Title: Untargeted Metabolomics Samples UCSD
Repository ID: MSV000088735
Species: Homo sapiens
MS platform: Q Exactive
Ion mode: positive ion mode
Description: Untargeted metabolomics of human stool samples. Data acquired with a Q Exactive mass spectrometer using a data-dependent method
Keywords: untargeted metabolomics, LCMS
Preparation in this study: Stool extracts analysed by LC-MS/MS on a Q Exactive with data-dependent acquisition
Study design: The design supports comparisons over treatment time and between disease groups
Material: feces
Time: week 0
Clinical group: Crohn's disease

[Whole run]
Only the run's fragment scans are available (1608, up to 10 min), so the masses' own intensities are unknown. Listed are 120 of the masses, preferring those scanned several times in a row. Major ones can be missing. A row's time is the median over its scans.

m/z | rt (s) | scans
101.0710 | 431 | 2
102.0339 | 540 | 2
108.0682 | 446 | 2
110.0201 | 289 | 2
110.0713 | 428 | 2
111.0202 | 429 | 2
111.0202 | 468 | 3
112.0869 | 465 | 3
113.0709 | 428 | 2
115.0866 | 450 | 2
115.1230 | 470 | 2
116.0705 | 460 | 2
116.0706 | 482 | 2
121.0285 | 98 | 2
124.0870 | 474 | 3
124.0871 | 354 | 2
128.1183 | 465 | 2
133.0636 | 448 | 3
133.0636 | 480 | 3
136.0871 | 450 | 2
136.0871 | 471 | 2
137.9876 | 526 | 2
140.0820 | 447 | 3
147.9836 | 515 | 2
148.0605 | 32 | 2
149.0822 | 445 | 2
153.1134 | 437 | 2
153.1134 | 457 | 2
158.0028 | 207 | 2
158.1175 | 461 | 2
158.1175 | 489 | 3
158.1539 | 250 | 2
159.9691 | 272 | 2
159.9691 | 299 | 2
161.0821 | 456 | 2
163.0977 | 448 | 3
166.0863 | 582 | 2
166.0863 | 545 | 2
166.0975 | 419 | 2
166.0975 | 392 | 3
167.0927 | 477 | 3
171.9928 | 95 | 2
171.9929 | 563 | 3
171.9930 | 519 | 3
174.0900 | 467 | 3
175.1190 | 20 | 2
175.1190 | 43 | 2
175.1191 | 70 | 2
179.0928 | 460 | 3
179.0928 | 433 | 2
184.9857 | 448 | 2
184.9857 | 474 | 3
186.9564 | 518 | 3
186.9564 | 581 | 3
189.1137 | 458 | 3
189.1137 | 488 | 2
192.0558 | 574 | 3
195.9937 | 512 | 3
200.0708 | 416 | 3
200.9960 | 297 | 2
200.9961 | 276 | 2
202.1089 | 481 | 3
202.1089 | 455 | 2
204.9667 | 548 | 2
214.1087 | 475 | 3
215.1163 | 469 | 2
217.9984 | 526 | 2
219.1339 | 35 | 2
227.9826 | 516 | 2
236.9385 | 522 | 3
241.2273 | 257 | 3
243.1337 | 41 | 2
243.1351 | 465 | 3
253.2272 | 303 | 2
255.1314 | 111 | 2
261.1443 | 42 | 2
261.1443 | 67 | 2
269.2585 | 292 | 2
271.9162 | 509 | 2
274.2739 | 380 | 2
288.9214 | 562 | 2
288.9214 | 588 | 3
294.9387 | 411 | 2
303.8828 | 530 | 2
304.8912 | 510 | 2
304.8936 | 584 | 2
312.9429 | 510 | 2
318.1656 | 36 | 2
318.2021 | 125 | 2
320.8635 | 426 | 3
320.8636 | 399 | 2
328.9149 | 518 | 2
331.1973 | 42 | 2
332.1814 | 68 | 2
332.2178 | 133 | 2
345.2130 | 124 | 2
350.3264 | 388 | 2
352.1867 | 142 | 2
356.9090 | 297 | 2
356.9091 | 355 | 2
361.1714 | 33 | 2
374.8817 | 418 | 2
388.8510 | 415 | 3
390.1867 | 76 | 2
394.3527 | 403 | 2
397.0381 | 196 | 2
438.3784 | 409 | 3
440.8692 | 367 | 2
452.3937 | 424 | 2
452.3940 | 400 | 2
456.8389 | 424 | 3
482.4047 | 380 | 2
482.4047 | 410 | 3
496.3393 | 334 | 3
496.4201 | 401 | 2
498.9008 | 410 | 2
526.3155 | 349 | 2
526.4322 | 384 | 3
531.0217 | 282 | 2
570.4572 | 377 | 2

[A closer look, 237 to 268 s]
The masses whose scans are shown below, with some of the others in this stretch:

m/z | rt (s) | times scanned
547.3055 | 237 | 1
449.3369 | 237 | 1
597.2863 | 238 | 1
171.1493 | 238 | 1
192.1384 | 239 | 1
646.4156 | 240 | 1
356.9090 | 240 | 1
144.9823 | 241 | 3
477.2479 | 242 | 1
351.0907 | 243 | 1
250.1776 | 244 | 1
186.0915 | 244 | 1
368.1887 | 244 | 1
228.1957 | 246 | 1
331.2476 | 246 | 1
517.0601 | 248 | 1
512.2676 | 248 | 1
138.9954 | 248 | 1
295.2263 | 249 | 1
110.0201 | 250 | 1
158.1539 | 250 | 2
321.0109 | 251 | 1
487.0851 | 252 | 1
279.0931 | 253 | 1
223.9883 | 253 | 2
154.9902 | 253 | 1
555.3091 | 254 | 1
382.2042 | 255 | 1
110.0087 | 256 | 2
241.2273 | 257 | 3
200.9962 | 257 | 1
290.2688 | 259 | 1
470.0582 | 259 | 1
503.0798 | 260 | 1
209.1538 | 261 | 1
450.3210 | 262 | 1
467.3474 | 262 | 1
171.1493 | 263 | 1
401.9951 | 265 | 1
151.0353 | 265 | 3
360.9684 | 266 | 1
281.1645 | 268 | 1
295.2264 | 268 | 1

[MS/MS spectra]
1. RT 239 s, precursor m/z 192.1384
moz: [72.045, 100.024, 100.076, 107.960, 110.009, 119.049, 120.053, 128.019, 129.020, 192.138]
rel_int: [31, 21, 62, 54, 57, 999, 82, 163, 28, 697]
Composition C12H18NO+; not identified further. Class: Benzene and substituted derivatives.
Peak assignments: m/z 100.076 C5H10NO+ (C7H8 lost); m/z 119.049 C8H7O+ (C4H11N lost); m/z 192.138 precursor

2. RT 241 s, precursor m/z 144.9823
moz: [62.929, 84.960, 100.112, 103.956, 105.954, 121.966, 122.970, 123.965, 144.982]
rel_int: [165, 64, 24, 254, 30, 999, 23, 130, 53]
Likely inorganic or metal-containing ion.

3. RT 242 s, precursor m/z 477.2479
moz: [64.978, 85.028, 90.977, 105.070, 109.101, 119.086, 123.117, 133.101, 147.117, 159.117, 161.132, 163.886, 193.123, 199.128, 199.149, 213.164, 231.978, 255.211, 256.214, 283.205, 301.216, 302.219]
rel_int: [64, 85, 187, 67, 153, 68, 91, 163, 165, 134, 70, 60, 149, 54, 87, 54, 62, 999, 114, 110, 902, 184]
Composition C26H37O8+; not identified further.
Peak assignments: m/z 85.028 C4H5O2+; m/z 105.070 C8H9+; m/z 109.101 C8H13+; m/z 119.086 C9H11+; m/z 123.117 C9H15+; m/z 133.101 C10H13+; m/z 147.117 C11H15+; m/z 159.117 C12H15+; m/z 161.132 C12H17+; m/z 193.123 C12H17O2+; m/z 199.149 C15H19+; m/z 213.164 C16H21+; m/z 255.211 C19H27+; m/z 283.205 C20H27O+; m/z 301.216 C20H29O2+

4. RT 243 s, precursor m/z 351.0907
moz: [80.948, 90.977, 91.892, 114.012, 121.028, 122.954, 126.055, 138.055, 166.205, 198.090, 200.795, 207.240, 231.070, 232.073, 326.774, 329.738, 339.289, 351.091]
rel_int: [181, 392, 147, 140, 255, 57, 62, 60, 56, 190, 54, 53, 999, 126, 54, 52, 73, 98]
Fragments with one fitting formula: 138.055 C7H8NO2+, 126.055 C6H8NO2+.

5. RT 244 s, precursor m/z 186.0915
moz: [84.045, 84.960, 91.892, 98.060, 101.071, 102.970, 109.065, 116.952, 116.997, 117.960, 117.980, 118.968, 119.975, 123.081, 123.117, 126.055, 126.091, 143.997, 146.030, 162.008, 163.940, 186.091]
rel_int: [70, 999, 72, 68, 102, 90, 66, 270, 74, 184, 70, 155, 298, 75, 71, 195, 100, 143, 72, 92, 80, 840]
Fragments with one fitting formula: 123.117 C9H15+.

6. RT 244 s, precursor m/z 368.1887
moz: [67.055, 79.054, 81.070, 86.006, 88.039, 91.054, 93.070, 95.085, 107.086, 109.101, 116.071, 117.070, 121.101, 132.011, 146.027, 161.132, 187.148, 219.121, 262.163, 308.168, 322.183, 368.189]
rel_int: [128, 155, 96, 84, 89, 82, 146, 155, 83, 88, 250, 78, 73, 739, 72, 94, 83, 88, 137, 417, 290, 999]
Ion C19H30NO4S+, likely [M+H]+ of C19H29NO4S; structure open.
Peak assignments: m/z 67.055 C5H7+; m/z 79.054 C6H7+; m/z 81.070 C6H9+; m/z 86.006 C3H4NS+; m/z 88.039 C3H6NO2+; m/z 91.054 C7H7+; m/z 93.070 C7H9+; m/z 95.085 C7H11+; m/z 107.086 C8H11+; m/z 109.101 C8H13+; m/z 116.071 C5H10NO2+; m/z 117.070 C9H9+; m/z 121.101 C9H13+; m/z 132.011 C4H6NO2S+; m/z 146.027 C5H8NO2S+; m/z 161.132 C12H17+; m/z 187.148 C14H19+; m/z 219.121 C14H19S+; m/z 262.163 C16H24NS+; m/z 308.168 C17H26NO2S+ (C2H4O2 lost); m/z 322.183 C18H28NO2S+ (CH2O2 lost); m/z 368.189 precursor

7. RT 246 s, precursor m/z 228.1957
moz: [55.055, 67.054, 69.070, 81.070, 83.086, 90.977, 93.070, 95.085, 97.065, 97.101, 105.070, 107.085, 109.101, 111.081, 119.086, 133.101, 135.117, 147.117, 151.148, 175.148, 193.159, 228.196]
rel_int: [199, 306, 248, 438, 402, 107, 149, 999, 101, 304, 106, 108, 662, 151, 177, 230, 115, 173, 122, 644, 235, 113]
Composition C13H26NO2+; not identified further. Class: Fatty Acyls.
Peak assignments: m/z 55.055 C4H7+; m/z 67.054 C5H7+; m/z 69.070 C5H9+; m/z 81.070 C6H9+; m/z 83.086 C6H11+; m/z 93.070 C7H9+; m/z 95.085 C7H11+; m/z 97.065 C6H9O+; m/z 97.101 C7H13+; m/z 105.070 C8H9+; m/z 107.085 C8H11+; m/z 109.101 C8H13+; m/z 111.081 C7H11O+; m/z 119.086 C9H11+; m/z 133.101 C10H13+; m/z 135.117 C10H15+; m/z 147.117 C11H15+; m/z 151.148 C11H19+ (C2H7NO2 lost); m/z 175.148 C13H19+ (2 H2O + NH3 lost); m/z 193.159 C13H21O+ (H2O + NH3 lost); m/z 228.196 precursor

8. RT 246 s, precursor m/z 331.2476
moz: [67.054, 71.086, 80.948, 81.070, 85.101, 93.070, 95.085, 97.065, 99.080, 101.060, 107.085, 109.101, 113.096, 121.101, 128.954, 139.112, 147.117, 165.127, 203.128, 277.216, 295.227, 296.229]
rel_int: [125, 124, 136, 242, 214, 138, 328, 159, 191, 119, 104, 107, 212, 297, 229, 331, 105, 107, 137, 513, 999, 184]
Ion C18H35O5+, likely [M+H]+ of C18H34O5; structure open.
Peak assignments: m/z 67.054 C5H7+; m/z 71.086 C5H11+; m/z 81.070 C6H9+; m/z 85.101 C6H13+; m/z 93.070 C7H9+; m/z 95.085 C7H11+; m/z 97.065 C6H9O+; m/z 99.080 C6H11O+; m/z 101.060 C5H9O2+; m/z 107.085 C8H11+; m/z 109.101 C8H13+; m/z 113.096 C7H13O+; m/z 121.101 C9H13+; m/z 139.112 C9H15O+; m/z 147.117 C11H15+; m/z 165.127 C11H17O+; m/z 203.128 C10H19O4+; m/z 277.216 C18H29O2+ (3 H2O lost); m/z 295.227 C18H31O3+ (2 H2O lost)

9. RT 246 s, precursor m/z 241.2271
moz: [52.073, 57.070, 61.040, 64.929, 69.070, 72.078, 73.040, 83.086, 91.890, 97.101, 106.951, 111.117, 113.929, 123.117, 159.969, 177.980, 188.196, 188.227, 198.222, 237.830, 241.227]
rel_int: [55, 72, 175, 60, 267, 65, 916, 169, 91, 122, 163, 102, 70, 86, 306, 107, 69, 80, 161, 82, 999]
Ion formula probably C14H29N2O+.
Peak assignments: m/z 57.070 C4H9+; m/z 69.070 C5H9+; m/z 73.040 C2H5N2O+; m/z 83.086 C6H11+; m/z 97.101 C7H13+; m/z 111.117 C8H15+; m/z 123.117 C9H15+; m/z 198.222 C13H28N+ (HNCO lost); m/z 241.227 precursor

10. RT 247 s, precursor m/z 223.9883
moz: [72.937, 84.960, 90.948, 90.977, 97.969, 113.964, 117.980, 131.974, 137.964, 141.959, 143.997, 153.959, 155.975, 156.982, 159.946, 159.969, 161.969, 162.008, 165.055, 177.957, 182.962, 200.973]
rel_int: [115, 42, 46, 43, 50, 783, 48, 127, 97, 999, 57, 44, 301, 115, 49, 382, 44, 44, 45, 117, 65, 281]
Likely inorganic or metal-containing ion.

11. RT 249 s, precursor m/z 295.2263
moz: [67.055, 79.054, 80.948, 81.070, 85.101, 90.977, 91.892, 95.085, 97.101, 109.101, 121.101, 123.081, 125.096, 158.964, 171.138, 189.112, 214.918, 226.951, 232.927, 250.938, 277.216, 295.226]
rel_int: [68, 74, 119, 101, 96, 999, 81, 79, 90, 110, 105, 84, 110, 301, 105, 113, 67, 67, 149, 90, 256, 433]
Ion C18H31O3+, likely [M+H]+ of C18H30O3; structure open. Some main peaks are unassigned, so the spectrum may be mixed.

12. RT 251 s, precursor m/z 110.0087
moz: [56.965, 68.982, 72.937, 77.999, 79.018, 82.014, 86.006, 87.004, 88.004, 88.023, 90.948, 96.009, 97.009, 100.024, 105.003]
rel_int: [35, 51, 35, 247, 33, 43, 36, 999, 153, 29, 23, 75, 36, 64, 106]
Probably not a sample metabolite as such: magnesium adduct ion, MgC3H4NO2+.

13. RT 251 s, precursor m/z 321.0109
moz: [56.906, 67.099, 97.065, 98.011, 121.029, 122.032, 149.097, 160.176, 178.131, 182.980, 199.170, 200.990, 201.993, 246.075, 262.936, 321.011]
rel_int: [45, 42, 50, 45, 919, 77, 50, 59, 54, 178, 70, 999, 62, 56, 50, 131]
Ranked ion formulas (unconfirmed): C12H9N4O3S2+, score 0.54. Assuming C12H9N4O3S2+: peaks explained: 200.990 C5H5N4OS2+, 182.980 C5H3N4S2+, 121.029 C7H5O2+.

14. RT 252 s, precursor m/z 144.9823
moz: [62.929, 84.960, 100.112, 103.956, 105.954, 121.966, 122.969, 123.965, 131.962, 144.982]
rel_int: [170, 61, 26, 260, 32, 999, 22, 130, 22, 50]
Likely inorganic or metal-containing ion.

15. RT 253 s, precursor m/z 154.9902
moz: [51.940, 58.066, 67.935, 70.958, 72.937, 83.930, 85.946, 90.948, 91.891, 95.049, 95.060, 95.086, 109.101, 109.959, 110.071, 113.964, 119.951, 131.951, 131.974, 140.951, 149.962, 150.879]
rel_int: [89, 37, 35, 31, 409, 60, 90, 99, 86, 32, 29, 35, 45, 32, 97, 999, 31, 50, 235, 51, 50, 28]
Likely inorganic or metal-containing ion.

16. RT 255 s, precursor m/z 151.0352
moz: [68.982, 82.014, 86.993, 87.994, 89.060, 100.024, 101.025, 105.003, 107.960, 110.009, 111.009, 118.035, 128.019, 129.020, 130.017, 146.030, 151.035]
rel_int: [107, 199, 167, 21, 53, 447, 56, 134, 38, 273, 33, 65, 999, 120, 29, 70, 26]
Probably not a sample metabolite as such: magnesium adduct ion, MgC5H7N2O2+.

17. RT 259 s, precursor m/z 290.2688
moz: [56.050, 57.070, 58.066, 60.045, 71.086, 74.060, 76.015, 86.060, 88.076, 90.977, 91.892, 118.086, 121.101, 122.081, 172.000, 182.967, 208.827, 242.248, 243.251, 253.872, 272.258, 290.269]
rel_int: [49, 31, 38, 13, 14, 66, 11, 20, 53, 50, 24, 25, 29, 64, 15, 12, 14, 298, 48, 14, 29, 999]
Composition C16H36NO3+; not identified further. Class: Organonitrogen compounds.
Peak assignments: m/z 56.050 C3H6N+; m/z 57.070 C4H9+; m/z 58.066 C3H8N+; m/z 60.045 C2H6NO+; m/z 71.086 C5H11+; m/z 74.060 C3H8NO+; m/z 86.060 C4H8NO+; m/z 88.076 C4H10NO+; m/z 118.086 C5H12NO2+; m/z 121.101 C9H13+; m/z 122.081 C4H12NO3+; m/z 242.248 C15H32NO+ (CH4O2 lost); m/z 272.258 C16H34NO2+ (H2O lost); m/z 290.269 precursor

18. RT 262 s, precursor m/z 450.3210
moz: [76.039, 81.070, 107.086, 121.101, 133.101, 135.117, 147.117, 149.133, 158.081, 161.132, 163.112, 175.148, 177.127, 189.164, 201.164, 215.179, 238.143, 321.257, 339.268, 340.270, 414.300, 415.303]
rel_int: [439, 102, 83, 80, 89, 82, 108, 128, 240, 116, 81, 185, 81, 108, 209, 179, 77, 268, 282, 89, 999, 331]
[M+H]+ of Glycoursodeoxycholic acid (C26H43NO5); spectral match. C(=O)(O)CNC(=O)CCC(C)C1CCC2C3C(O)CC4CC(O)CCC4(C)C3CCC12C.
Peak assignments: m/z 76.039 C2H6NO2+; m/z 81.070 C6H9+; m/z 107.086 C8H11+; m/z 121.101 C9H13+; m/z 133.101 C10H13+; m/z 135.117 C10H15+; m/z 147.117 C11H15+; m/z 149.133 C11H17+; m/z 158.081 C7H12NO3+ (piece *C(C)CCC(=O)NCC(=O)O); m/z 161.132 C12H17+; m/z 163.112 C11H15O+; m/z 175.148 C13H19+; m/z 177.127 C12H17O+; m/z 189.164 C14H21+; m/z 201.164 C15H21+; m/z 215.179 C16H23+; m/z 238.143 C13H20NO3+; m/z 321.257 C24H33+; m/z 339.268 C24H35O+; m/z 414.300 C26H40NO3+ (2 H2O lost)

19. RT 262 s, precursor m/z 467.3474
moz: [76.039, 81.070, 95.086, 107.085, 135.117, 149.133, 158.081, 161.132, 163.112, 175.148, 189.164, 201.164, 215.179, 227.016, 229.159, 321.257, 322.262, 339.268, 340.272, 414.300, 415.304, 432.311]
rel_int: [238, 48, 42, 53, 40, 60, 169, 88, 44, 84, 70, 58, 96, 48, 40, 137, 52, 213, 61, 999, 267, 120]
Elutes with scan 18, and the two masses fit one molecule, C26H43NO5, as [M+H]+ there and [M+NH4]+ here. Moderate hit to Glycoursodeoxycholic acid, CC(CCC(=O)NCC(=O)O)C1CCC2C3C(O)CC4CC(O)CCC4(C)C3CCC12C; C26H43NO5 as [M+NH4]+. The formula is firmer than the structure.
Peak assignments: m/z 76.039 C2H6NO2+; m/z 81.070 C6H9+; m/z 149.133 C11H17+; m/z 158.081 C7H12NO3+; m/z 161.132 C12H17+; m/z 163.112 C11H15O+; m/z 175.148 C13H19+; m/z 189.164 C14H21+; m/z 201.164 C15H21+; m/z 215.179 C16H23+; m/z 321.257 C24H33+; m/z 339.268 C24H35O+; m/z 414.300 C26H40NO3+ (2 H2O + NH3 lost); m/z 432.311 C26H42NO4+ (H2O + NH3 lost)

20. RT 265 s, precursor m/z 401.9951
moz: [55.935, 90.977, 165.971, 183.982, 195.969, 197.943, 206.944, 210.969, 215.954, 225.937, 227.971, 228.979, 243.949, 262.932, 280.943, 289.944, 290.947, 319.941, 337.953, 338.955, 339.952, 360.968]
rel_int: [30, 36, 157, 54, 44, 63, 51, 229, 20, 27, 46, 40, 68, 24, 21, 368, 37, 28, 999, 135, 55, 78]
Likely inorganic or metal-containing ion.

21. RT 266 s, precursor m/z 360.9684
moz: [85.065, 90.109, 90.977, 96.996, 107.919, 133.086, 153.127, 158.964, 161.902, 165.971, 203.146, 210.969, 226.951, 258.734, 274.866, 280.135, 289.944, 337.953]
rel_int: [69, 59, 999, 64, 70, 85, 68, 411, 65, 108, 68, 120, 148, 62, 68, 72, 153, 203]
Likely inorganic or metal-containing ion.

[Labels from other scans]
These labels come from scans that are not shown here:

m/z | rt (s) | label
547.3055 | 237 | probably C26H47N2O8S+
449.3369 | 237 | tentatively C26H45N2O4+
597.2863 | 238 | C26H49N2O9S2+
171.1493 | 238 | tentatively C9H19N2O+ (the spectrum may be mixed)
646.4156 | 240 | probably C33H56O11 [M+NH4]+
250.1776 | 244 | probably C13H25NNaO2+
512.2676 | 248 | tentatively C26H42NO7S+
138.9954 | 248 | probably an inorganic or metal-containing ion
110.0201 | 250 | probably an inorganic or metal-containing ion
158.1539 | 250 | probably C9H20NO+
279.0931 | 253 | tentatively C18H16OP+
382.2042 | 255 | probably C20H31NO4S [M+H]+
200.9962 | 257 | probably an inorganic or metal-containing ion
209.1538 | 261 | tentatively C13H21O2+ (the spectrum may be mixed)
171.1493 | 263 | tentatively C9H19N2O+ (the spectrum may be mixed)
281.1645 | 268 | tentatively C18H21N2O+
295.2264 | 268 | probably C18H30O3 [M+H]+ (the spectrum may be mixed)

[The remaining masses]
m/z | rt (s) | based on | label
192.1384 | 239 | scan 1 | C12H18NO+
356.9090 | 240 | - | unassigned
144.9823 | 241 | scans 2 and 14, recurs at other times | probably an inorganic or metal-containing ion (perhaps background, or a peak's tail)
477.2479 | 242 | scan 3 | C26H37O8+
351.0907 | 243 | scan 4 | unassigned
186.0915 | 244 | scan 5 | unassigned
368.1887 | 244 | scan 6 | probably C19H29NO4S [M+H]+
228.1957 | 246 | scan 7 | C13H26NO2+
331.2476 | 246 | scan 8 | probably C18H34O5 [M+H]+
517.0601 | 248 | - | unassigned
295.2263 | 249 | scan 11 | probably C18H30O3 [M+H]+ (the spectrum may be mixed)
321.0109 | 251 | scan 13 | unassigned
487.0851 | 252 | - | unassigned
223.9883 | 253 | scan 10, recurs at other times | probably an inorganic or metal-containing ion (perhaps background, or a peak's tail)
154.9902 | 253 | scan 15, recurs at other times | probably an inorganic or metal-containing ion (perhaps background, or a peak's tail)
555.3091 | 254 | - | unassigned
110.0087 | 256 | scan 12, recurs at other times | probably a magnesium adduct ion (perhaps background, or a peak's tail)
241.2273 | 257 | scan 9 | tentatively C14H29N2O+
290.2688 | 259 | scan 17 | C16H36NO3+
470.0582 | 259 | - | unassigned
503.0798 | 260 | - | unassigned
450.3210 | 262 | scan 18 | putatively Glycoursodeoxycholic acid, C26H43NO5 [M+H]+
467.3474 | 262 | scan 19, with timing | probably [M+NH4]+ of the molecule that gives 450.3210 (putatively Glycoursodeoxycholic acid)
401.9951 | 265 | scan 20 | probably an inorganic or metal-containing ion
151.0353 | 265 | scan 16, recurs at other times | probably a magnesium adduct ion (perhaps background, or a peak's tail)
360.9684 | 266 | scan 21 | probably an inorganic or metal-containing ion

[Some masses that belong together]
- At 262 s, 2 masses probably come from one molecule, putatively Glycoursodeoxycholic acid (C26H43NO5): 450.3210 [M+H]+ and 467.3474 [M+NH4]+.